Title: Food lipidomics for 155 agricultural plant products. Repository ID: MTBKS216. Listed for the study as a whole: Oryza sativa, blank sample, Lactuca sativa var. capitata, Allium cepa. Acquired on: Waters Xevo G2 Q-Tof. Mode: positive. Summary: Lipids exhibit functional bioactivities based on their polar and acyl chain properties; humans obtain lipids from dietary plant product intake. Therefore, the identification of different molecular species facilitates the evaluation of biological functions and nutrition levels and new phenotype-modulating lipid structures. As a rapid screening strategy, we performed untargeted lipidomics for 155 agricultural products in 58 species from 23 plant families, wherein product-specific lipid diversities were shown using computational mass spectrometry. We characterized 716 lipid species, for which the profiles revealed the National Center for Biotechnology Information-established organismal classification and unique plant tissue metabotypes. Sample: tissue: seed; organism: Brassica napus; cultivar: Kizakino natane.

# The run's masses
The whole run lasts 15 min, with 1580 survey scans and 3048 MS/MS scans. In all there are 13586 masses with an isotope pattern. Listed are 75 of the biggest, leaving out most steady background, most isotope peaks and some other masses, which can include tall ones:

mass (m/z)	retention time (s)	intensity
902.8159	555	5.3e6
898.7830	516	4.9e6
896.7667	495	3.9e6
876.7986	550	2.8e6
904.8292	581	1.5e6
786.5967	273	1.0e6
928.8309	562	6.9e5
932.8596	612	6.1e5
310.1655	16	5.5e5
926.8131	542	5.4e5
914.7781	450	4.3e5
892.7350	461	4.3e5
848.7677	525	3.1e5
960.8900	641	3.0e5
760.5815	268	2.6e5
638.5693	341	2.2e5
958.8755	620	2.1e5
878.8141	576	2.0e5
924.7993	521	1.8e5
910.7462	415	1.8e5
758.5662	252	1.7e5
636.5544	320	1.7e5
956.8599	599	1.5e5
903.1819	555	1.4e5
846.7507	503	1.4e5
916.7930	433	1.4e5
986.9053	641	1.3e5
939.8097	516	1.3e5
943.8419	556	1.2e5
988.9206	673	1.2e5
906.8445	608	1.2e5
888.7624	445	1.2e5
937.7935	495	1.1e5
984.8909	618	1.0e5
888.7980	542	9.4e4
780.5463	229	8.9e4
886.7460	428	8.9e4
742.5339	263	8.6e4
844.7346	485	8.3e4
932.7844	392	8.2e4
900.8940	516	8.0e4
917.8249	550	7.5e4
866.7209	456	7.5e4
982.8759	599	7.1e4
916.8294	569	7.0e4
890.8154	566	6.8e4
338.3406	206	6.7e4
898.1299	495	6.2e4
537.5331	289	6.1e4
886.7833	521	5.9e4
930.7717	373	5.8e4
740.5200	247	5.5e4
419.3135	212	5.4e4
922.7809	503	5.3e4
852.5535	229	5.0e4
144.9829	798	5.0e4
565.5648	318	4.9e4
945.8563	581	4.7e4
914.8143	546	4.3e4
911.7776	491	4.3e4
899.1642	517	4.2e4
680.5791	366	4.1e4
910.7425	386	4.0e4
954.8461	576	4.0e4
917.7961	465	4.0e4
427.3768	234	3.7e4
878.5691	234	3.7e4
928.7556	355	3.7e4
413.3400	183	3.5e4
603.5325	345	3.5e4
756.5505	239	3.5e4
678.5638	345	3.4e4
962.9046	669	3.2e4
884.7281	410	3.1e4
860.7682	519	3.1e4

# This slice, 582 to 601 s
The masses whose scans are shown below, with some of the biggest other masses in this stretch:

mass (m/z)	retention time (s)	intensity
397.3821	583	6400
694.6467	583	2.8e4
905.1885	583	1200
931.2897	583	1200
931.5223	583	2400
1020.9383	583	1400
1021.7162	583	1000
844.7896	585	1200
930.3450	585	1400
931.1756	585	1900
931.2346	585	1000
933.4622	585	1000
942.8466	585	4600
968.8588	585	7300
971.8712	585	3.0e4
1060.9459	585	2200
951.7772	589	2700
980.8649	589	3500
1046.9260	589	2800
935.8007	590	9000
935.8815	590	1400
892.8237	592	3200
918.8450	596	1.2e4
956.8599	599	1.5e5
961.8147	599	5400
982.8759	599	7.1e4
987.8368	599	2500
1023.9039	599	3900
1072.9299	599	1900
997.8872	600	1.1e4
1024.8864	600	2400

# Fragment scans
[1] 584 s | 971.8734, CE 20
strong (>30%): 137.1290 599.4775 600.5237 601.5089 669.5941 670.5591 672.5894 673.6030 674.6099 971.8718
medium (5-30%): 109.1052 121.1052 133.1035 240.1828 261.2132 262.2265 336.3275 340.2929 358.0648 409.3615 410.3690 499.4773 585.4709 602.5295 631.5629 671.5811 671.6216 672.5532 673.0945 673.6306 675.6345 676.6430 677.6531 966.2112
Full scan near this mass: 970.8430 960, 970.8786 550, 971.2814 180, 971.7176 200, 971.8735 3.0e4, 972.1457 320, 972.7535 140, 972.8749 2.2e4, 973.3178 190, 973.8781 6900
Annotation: Best ion formula, uncertain: C61H115N2O6+. This ion alone may not settle the call.

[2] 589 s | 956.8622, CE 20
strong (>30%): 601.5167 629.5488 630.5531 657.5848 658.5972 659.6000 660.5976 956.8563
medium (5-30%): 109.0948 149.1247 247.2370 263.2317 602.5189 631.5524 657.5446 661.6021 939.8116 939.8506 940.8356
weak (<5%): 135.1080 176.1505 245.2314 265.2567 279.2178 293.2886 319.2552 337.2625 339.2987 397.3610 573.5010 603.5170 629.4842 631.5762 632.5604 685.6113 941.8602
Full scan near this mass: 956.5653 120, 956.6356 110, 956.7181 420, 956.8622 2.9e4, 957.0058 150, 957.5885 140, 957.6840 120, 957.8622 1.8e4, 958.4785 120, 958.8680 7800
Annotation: Assigned product ions: 940.8356 C60H110NO6+, 659.6000 C43H79O4+, 658.5972 C39H80NO6+, 657.5848 C43H77O4+, 629.5488 C41H73O4+, 601.5167 C39H69O4+. Composition C61H114NO6+; not identified further.

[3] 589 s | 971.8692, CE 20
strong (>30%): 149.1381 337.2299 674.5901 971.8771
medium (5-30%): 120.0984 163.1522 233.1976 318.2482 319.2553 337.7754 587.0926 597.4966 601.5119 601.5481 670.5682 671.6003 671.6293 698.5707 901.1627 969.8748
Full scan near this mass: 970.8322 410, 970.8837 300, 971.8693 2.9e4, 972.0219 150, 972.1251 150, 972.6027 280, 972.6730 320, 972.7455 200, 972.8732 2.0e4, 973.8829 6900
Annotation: Best ion formula, uncertain: C61H115N2O6+. This ion alone may not settle the call.

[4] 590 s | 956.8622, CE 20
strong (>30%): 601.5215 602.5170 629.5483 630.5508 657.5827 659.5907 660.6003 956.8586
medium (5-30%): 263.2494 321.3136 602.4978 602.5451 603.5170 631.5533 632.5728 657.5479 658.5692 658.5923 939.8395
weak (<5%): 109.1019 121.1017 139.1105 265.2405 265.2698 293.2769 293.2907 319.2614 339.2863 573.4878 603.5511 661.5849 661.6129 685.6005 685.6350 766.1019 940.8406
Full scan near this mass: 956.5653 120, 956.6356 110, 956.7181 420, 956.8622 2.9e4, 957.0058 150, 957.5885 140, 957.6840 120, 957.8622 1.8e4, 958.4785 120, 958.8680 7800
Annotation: Assigned ions: 657.5827 C43H77O4+, 629.5483 C41H73O4+, 601.5215 C39H69O4+. Composition C61H114NO6+; not identified further.

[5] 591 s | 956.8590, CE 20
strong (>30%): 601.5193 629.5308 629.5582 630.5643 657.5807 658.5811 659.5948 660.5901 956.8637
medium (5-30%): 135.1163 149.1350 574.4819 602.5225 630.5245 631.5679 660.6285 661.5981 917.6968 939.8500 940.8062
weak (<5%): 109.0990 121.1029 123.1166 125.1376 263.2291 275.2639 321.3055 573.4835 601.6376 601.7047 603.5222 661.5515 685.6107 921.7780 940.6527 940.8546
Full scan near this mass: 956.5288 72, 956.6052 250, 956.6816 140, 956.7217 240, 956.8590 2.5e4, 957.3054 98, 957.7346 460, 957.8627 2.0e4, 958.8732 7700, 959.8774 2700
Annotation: Composition C61H114NO6+; not identified further.

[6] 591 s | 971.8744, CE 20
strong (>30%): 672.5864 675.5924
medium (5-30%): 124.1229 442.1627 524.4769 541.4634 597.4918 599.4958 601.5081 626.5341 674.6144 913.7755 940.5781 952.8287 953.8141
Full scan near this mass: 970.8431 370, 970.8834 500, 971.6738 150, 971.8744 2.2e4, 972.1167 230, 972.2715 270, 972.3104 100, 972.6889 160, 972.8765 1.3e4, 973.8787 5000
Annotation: Composition C61H115N2O6+; not identified further. This ion alone may not settle the call.

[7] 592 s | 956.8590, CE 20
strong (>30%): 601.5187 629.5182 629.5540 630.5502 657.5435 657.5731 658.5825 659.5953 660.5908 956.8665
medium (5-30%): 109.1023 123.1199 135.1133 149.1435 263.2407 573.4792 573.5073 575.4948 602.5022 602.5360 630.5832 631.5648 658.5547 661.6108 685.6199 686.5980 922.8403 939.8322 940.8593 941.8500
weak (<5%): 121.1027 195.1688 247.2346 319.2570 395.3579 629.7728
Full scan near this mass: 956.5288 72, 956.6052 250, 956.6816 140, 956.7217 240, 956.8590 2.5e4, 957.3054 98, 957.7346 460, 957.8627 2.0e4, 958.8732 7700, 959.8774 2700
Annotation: Peaks explained: 660.5908 C42H78NO4+, 659.5953 C43H79O4+, 629.5540 C41H73O4+, 601.5187 C39H69O4+. Composition C61H114NO6+; not identified further.

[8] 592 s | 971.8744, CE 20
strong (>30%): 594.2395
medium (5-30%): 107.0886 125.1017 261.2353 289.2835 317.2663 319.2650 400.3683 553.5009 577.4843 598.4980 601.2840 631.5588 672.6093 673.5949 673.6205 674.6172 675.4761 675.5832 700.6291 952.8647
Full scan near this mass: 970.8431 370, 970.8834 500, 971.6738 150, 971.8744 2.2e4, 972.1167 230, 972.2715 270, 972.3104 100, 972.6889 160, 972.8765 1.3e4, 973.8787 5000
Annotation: Best ion formula, uncertain: C61H115N2O6+. This ion alone may not settle the call.

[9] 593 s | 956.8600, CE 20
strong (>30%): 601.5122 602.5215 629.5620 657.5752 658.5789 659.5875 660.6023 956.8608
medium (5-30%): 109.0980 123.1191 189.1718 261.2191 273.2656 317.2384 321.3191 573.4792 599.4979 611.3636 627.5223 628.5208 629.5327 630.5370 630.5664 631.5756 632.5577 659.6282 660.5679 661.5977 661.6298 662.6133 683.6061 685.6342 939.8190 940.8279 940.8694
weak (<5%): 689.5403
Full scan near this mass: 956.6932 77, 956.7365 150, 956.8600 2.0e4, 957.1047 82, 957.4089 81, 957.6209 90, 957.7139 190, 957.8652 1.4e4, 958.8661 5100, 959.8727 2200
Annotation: Composition C61H114NO6+; not identified further. Likely class: Glycerolipids. A better scan would help confirm this.

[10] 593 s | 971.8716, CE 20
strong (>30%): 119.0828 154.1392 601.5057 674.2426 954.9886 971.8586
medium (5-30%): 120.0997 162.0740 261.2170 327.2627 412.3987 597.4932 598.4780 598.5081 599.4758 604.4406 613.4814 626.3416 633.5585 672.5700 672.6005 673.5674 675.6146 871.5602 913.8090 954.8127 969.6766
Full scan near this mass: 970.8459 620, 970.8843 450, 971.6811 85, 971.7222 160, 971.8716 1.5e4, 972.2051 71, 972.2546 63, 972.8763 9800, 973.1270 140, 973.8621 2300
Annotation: Composition C61H115N2O6+; not identified further. This ion alone may not settle the call.

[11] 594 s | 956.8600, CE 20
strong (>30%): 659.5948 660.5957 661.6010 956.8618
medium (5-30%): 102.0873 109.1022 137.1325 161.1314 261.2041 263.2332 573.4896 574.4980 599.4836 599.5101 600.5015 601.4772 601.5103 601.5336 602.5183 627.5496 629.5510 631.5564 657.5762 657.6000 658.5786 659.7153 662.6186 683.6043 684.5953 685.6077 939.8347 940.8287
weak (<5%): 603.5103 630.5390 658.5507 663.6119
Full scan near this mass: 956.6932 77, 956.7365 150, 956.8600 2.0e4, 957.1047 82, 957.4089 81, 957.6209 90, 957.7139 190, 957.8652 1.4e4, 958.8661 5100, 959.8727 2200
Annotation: Peaks explained: 659.5948 C43H79O4+, 600.5015 C38H66NO4+, 573.4896 C37H65O4+. Composition C61H114NO6+; not identified further.

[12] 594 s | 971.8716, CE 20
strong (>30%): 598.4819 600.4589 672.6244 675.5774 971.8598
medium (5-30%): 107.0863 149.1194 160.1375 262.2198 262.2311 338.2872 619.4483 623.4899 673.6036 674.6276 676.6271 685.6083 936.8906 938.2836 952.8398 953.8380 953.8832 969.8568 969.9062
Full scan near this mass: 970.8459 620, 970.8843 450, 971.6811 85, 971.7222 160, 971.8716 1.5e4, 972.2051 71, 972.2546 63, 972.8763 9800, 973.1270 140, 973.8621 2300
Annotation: Composition C61H115N2O6+; not identified further. This ion alone may not settle the call.

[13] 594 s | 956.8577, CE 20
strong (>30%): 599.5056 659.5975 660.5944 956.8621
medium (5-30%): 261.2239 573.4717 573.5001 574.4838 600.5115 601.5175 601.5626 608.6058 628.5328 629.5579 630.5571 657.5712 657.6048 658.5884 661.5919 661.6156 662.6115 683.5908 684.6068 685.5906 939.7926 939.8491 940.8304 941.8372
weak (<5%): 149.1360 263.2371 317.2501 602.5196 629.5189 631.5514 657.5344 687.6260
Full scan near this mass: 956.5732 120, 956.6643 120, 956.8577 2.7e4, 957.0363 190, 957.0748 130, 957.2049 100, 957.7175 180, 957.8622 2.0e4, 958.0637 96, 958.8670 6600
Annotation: Peaks explained: 660.5944 C42H78NO4+, 659.5975 C43H79O4+, 599.5056 C39H67O4+. Composition C61H114NO6+; not identified further. Likely class: Glycerolipids.

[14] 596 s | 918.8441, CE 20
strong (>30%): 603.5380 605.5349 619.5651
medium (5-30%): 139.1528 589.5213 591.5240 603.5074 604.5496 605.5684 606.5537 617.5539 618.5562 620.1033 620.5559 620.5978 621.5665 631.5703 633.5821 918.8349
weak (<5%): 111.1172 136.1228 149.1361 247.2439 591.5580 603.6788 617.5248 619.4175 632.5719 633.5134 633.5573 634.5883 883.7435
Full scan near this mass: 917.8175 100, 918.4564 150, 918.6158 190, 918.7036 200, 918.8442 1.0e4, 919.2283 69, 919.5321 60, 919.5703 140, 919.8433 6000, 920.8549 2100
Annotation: Composition C58H112NO6+; not identified further.

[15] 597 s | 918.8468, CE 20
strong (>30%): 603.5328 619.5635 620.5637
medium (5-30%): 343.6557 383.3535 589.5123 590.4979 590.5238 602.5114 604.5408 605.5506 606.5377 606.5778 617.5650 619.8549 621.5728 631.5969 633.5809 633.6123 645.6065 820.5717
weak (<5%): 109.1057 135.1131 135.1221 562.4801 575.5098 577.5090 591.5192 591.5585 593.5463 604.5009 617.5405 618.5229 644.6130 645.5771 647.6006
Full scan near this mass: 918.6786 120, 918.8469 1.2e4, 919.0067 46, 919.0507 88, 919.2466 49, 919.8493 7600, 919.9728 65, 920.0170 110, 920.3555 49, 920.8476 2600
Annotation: Peaks explained: 620.5637 C39H74NO4+, 619.5635 C40H75O4+, 605.5506 C39H73O4+, 603.5328 C39H71O4+. Composition C58H112NO6+; not identified further.

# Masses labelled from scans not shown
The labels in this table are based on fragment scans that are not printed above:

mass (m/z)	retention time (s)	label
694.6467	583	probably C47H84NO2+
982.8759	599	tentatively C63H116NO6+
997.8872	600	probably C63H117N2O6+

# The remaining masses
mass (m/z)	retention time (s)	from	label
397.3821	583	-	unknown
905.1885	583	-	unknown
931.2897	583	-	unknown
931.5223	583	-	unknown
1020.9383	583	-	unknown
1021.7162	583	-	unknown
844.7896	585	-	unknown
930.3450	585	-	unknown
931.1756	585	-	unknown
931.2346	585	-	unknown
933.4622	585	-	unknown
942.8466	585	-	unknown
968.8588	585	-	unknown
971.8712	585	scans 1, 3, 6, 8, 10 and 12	tentatively C61H115N2O6+
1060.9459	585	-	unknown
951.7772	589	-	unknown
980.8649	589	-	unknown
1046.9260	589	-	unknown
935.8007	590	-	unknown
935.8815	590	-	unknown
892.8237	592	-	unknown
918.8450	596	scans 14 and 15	C58H112NO6+
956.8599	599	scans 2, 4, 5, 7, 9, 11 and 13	C61H114NO6+
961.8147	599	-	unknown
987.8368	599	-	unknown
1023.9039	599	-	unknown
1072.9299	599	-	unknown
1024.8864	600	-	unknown